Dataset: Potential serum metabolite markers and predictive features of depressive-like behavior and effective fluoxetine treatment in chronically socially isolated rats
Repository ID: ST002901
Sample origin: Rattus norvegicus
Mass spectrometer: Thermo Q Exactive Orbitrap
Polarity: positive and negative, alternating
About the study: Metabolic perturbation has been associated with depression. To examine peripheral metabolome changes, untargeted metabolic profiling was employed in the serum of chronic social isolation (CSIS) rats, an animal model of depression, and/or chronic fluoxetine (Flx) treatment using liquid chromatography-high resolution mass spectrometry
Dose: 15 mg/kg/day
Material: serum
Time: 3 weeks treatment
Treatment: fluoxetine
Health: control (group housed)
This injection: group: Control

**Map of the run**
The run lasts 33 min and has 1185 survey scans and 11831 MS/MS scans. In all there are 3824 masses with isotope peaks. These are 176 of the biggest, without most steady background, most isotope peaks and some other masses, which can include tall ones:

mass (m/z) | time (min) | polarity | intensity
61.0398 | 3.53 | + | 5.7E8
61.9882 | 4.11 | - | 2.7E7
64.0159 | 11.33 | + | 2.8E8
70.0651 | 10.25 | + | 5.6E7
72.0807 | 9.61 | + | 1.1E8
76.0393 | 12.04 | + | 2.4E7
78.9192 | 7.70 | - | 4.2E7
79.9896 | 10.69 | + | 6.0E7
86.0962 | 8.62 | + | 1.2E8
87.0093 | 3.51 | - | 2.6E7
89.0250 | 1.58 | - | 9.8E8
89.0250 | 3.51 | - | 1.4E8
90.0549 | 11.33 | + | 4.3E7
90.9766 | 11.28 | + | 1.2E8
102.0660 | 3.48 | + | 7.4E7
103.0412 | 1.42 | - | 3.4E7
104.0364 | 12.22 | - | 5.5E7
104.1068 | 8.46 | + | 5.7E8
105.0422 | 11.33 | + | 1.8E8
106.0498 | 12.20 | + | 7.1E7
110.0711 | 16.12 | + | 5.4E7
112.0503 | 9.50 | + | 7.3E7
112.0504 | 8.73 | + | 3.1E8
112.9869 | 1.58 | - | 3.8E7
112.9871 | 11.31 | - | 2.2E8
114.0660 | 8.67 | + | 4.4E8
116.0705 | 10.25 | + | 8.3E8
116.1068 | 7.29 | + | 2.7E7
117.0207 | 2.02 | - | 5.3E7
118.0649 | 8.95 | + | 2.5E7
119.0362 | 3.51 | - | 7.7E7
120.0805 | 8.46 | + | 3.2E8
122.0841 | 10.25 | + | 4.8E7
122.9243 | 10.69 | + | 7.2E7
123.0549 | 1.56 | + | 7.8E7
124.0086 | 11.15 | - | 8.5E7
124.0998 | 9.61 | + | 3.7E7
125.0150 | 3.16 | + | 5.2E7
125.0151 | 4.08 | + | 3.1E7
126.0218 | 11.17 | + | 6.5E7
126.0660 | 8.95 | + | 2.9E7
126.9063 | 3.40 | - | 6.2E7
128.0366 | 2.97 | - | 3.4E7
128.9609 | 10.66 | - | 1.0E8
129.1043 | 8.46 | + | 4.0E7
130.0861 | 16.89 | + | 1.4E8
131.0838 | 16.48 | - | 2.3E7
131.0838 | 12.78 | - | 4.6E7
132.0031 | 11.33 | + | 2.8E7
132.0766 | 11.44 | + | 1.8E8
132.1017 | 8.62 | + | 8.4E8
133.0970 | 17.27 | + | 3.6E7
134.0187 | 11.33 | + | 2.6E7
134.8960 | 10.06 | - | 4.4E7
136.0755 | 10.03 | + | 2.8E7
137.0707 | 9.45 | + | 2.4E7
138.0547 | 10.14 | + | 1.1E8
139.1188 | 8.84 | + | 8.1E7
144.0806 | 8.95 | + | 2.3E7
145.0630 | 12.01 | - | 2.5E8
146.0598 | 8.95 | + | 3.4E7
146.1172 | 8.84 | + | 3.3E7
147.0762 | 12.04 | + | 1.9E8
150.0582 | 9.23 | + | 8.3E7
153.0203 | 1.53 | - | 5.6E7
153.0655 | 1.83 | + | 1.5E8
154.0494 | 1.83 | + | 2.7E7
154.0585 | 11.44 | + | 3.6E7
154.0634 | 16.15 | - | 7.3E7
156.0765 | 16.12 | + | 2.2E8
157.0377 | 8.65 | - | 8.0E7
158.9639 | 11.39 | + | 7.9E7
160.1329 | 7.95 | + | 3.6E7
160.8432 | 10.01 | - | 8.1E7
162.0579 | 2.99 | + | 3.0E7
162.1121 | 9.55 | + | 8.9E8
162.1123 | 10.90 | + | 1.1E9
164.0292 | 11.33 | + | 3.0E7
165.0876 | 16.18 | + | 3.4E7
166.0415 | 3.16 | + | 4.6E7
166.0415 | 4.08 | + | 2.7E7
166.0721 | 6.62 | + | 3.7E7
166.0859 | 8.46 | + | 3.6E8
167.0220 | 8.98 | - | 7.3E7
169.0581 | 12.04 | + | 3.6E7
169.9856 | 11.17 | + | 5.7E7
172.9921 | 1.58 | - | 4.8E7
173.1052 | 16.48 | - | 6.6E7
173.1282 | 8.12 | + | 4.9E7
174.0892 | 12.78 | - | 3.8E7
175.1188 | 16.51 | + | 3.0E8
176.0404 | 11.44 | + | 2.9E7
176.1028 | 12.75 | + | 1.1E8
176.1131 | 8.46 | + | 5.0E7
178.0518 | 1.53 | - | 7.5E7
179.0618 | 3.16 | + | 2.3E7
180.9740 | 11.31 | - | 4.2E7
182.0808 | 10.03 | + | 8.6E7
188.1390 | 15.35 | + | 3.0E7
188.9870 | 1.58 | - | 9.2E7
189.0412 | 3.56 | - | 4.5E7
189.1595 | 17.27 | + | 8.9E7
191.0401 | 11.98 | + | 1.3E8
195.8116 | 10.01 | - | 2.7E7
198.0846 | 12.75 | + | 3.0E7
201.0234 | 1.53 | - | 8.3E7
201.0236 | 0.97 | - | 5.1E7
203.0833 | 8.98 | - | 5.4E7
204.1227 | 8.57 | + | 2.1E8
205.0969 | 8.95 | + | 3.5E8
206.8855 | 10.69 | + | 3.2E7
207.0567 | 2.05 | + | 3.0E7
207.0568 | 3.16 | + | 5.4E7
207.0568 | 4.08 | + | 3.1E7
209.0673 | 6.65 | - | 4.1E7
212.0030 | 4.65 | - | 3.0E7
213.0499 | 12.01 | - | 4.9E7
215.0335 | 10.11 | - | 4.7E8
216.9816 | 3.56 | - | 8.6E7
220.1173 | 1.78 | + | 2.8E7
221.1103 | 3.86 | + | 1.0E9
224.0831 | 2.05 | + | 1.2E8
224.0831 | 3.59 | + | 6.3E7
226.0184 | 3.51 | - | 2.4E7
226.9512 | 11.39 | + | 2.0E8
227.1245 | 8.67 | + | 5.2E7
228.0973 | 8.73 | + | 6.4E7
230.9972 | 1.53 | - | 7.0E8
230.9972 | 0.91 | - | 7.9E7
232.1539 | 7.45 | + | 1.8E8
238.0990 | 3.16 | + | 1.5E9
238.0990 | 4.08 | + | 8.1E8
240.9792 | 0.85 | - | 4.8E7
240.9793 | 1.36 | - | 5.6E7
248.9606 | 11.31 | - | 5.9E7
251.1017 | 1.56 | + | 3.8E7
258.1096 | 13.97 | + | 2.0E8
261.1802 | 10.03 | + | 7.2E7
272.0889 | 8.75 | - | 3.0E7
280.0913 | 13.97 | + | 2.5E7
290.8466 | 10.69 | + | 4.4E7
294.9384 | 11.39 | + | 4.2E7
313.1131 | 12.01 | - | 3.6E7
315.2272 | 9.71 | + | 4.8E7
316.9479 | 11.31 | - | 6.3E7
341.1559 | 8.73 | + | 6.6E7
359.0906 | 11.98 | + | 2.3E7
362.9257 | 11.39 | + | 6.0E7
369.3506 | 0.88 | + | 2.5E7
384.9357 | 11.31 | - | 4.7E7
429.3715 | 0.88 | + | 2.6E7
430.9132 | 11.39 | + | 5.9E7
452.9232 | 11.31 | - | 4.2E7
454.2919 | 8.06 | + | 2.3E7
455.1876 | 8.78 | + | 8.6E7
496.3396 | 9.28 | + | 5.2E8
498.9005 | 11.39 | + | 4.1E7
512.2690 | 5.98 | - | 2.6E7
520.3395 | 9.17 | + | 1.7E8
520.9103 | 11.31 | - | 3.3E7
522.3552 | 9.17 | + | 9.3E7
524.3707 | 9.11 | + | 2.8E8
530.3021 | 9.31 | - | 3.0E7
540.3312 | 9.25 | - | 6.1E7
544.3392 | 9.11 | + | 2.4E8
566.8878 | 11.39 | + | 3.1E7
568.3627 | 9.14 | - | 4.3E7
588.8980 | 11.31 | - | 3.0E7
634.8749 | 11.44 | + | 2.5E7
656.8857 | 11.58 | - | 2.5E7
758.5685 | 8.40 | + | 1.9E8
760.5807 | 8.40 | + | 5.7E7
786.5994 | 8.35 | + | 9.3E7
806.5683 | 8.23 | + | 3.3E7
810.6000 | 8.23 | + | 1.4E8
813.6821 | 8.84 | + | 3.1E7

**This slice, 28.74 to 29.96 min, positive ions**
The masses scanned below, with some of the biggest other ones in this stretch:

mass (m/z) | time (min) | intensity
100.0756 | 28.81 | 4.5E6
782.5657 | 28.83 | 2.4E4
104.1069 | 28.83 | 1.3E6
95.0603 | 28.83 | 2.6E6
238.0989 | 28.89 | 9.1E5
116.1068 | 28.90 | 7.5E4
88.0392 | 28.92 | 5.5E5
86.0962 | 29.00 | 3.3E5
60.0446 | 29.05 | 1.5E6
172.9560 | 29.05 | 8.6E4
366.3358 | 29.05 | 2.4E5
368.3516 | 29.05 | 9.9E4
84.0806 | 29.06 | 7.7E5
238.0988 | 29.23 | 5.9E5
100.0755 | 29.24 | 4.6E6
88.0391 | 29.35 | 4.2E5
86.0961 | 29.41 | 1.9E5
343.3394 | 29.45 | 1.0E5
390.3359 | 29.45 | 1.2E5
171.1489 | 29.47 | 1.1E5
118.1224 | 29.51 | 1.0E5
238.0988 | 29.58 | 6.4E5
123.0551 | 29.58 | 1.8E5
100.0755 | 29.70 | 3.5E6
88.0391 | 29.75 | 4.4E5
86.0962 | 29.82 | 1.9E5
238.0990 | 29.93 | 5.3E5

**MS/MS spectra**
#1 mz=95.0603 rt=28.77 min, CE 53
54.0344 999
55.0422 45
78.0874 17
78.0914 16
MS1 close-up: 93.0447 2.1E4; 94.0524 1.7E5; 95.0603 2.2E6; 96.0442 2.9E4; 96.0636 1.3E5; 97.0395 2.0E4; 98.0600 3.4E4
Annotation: Ion formula C5H7N2+; adduct and structure open. Confidence 0.97.

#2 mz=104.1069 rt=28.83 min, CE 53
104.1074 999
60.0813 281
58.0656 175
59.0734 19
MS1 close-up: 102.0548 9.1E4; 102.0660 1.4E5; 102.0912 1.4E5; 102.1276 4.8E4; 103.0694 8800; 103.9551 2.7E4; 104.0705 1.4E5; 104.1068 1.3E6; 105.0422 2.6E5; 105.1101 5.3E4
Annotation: [M]+ of C5H14NO: Choline, C[N+](C)(C)CCO. Confidence 0.92. Class: Organonitrogen compounds.
Possible structures for C5H14NO [M]+ (probability):
- Choline, C[N+](C)(C)CCO: 0.92
- something else: 0.08

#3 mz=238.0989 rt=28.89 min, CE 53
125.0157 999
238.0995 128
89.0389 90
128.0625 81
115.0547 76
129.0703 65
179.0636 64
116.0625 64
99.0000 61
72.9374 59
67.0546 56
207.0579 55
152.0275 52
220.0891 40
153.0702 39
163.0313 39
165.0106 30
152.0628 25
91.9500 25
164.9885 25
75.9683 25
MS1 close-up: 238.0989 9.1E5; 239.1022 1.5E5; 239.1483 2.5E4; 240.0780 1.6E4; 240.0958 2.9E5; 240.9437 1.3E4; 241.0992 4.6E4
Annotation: Ion formula C13H17ClNO+; adduct and structure open. Confidence 1.00. Class: Benzene and substituted derivatives.

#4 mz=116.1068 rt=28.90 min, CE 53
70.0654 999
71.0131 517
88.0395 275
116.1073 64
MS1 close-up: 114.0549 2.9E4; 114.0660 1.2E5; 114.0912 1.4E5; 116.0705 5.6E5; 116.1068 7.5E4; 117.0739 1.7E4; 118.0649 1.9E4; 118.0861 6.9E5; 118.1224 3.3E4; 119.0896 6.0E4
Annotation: Ion formula C6H14NO+; adduct and structure open. Confidence 1.00.

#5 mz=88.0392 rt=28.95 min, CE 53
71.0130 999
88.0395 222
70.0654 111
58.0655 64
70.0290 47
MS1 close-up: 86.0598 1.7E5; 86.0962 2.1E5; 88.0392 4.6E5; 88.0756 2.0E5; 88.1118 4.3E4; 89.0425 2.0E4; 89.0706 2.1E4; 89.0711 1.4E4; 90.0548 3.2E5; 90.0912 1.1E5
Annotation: Ion formula C3H6NO2+; adduct and structure open. Confidence 1.00.

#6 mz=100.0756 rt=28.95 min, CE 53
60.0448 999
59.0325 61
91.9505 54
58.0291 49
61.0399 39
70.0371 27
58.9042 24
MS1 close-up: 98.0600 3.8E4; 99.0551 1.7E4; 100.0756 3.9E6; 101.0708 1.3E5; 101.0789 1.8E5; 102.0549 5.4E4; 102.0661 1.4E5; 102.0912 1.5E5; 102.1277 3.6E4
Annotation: Ion formula C5H10NO+; adduct and structure open. Confidence 1.00.

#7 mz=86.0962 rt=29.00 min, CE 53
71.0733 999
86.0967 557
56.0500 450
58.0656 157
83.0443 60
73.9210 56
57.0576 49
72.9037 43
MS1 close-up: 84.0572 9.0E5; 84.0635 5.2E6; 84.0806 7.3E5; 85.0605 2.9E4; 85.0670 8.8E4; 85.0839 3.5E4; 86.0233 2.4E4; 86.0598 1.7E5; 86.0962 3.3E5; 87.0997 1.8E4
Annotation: Ion formula C5H12N+; adduct and structure open. Confidence 1.00. Class: Organonitrogen compounds.

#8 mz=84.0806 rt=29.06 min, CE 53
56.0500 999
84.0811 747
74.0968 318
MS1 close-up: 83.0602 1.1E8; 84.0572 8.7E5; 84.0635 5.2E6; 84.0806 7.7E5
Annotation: Ion formula C5H10N+; adduct and structure open. Confidence 1.00.
Possible structures for C5H11NO [M+H-H2O]+ (probability):
- N-Butylformamide, CCCCNC=O: 0.17
- Diethylformamide, CCN(C=O)CC: 0.03
- something else: 0.80

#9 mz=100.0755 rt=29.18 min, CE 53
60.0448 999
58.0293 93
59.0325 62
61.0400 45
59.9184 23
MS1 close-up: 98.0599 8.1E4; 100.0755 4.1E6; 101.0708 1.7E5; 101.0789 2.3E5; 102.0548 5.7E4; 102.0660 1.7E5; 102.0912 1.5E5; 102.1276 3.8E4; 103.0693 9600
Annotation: Ion formula C5H10NO+; adduct and structure open. Confidence 1.00.

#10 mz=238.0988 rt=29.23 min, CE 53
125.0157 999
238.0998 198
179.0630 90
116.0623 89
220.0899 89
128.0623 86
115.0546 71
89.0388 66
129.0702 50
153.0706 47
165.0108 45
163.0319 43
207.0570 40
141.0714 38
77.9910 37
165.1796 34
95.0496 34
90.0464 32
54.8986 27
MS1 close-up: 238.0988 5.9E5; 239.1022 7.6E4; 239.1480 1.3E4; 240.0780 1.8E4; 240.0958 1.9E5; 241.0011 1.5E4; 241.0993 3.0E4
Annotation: Tentative: Ketamine (C13H16ClNO, [M+H]+), CNC1(c2ccccc2Cl)CCCCC1=O, or a close isomer. Belongs to Benzene and substituted derivatives.

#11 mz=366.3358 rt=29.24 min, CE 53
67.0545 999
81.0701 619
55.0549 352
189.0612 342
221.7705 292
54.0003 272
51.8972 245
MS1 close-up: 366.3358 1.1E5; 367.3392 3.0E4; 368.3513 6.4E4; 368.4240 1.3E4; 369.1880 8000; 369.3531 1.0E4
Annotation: Ion formula C23H44NO2+; adduct and structure open. Confidence 0.94.

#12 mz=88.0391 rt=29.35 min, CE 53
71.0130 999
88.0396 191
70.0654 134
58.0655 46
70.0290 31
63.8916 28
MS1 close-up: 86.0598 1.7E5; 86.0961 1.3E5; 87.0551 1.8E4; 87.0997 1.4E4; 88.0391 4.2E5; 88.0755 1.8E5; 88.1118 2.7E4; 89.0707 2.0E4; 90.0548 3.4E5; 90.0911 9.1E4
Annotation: Ion formula C3H6NO2+; adduct and structure open. Confidence 1.00.

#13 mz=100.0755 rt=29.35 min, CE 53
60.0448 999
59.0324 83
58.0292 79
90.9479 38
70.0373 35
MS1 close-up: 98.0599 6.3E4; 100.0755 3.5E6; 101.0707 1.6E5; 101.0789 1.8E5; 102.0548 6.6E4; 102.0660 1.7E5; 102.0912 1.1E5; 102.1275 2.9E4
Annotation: Ion formula C5H10NO+; adduct and structure open. Confidence 1.00.

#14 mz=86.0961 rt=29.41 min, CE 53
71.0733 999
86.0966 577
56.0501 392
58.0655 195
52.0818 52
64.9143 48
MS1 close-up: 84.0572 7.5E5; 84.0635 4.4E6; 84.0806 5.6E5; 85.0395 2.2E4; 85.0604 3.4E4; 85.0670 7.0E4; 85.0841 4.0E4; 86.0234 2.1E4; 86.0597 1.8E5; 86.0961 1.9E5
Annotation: Ion formula C5H12N+; adduct and structure open. Confidence 1.00. Class: Organonitrogen compounds.

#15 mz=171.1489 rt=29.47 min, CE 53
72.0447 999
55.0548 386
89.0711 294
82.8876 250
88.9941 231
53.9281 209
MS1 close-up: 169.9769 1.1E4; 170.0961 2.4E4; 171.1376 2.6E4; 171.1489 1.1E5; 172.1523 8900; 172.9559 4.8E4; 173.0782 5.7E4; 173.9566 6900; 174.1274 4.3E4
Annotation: C9H19N2O+; most likely C9H18N2O as [M+H]+. No structure assigned. Confidence 0.94.
Possible structures for C9H18N2O [M+H]+ (probability):
- 3-Cyclohexyl-1,1-dimethylurea, CN(C)C(=O)NC1CCCCC1: 0.50
- something else: 0.50

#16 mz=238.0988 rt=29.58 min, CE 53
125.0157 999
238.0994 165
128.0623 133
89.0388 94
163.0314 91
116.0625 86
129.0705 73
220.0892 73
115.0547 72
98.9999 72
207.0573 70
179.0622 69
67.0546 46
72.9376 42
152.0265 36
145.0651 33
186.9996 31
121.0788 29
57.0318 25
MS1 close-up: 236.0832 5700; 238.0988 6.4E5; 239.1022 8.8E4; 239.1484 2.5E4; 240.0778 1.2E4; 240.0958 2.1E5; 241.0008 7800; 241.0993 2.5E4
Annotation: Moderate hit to Ketamine, CNC1(c2ccccc2Cl)CCCCC1=O; C13H16ClNO as [M+H]+. The formula is firmer than the structure. Belongs to Benzenoids > Benzene and substituted derivatives.

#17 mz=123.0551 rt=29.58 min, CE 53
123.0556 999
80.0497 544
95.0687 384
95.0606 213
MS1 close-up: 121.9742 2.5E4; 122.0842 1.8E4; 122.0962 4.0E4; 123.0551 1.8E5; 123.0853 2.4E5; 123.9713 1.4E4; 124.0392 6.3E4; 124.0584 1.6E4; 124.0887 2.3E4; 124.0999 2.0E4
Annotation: C6H7N2O+; most likely C6H6N2O as [M+H]+. No structure assigned. Confidence 0.94.
Possible structures for C6H6N2O [M+H]+ (probability):
- Isonicotinamide, NC(=O)c1ccncc1: 0.13
- Nicotinamide, NC(=O)c1cccnc1: 0.06
- 1H-pyrrolo[1,2-d][1,2,4]oxadiazine, C1=NOCc2cccn21: 0.05
- 2H-pyrrolo[1,2-e][1,2,5]oxadiazine, C1=Cn2cccc2ON1: 0.04
- something else: 0.72

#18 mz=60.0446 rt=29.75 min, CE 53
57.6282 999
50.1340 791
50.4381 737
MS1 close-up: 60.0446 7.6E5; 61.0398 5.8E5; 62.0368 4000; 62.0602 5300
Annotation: Best ion formula, uncertain: C2H6NO+. Possibly formed in the source. Some main peaks are unassigned, so the spectrum may be mixed.

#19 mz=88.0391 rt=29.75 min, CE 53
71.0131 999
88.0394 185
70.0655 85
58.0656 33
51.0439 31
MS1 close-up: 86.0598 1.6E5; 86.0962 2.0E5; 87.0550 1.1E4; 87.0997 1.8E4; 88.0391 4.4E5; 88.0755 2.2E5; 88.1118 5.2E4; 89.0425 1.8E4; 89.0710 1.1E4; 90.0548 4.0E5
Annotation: Ion formula C3H6NO2+; adduct and structure open. Confidence 1.00.

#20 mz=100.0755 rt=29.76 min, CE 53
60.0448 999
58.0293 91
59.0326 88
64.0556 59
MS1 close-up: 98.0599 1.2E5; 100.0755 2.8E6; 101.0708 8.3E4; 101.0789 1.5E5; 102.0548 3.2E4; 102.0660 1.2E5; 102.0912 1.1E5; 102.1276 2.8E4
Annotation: Ion formula C5H10NO+; adduct and structure open. Confidence 1.00.

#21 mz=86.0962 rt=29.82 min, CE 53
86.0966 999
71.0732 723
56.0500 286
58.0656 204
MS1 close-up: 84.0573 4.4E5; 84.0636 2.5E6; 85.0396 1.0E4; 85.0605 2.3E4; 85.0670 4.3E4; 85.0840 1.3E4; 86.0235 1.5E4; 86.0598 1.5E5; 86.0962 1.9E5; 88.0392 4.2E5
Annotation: Ion formula C5H12N+; adduct and structure open. Confidence 1.00. Class: Organonitrogen compounds.

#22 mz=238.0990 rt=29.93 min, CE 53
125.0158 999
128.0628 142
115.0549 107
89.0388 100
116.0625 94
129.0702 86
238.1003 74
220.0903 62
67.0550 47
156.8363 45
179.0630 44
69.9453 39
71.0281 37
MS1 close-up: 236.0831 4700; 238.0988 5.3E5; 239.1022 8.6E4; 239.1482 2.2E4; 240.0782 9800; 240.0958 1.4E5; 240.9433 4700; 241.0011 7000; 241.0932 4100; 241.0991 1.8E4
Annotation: Level 3: C13H16ClNO | [M+H]+ | Ketamine or isomer | CNC1(c2ccccc2Cl)CCCCC1=O

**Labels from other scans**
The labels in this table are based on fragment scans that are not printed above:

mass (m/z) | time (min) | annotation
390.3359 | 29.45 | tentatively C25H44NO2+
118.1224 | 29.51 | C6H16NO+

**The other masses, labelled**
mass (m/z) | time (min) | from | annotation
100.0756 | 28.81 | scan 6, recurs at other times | C5H10NO+ (perhaps background, or a peak's tail)
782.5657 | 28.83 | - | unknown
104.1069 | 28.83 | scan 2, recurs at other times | Choline, C5H14NO [M]+ (perhaps background, or a peak's tail)
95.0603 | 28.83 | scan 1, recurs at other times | C5H7N2+ (perhaps background, or a peak's tail)
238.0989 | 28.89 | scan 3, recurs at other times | C13H17ClNO+ (perhaps background, or a peak's tail)
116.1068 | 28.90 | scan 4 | C6H14NO+
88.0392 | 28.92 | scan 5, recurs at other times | C3H6NO2+ (perhaps background, or a peak's tail)
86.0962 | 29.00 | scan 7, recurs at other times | C5H12N+ (perhaps background, or a peak's tail)
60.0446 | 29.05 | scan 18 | tentatively C2H6NO+ (the spectrum may be mixed)
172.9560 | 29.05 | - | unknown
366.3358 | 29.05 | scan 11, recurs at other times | C23H44NO2+ (perhaps background, or a peak's tail)
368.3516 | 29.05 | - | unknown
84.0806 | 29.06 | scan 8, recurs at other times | C5H10N+ (perhaps background, or a peak's tail)
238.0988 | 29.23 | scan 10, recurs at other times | tentatively Ketamine or an isomer, C13H16ClNO [M+H]+ (perhaps background, or a peak's tail)
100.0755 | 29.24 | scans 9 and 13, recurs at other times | C5H10NO+ (perhaps background, or a peak's tail)
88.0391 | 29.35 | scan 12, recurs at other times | C3H6NO2+ (perhaps background, or a peak's tail)
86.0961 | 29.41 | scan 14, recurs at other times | C5H12N+ (perhaps background, or a peak's tail)
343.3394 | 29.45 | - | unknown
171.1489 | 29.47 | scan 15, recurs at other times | probably C9H18N2O [M+H]+ (perhaps background, or a peak's tail)
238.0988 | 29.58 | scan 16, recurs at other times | tentatively Ketamine or an isomer, C13H16ClNO [M+H]+ (perhaps background, or a peak's tail)
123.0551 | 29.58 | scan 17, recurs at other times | probably C6H6N2O [M+H]+ (perhaps background, or a peak's tail)
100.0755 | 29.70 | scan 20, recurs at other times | C5H10NO+ (perhaps background, or a peak's tail)
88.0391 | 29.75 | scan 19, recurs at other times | C3H6NO2+ (perhaps background, or a peak's tail)
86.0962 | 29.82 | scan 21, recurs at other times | C5H12N+ (perhaps background, or a peak's tail)
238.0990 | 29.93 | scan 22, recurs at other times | tentatively Ketamine or an isomer, C13H16ClNO [M+H]+ (perhaps background, or a peak's tail)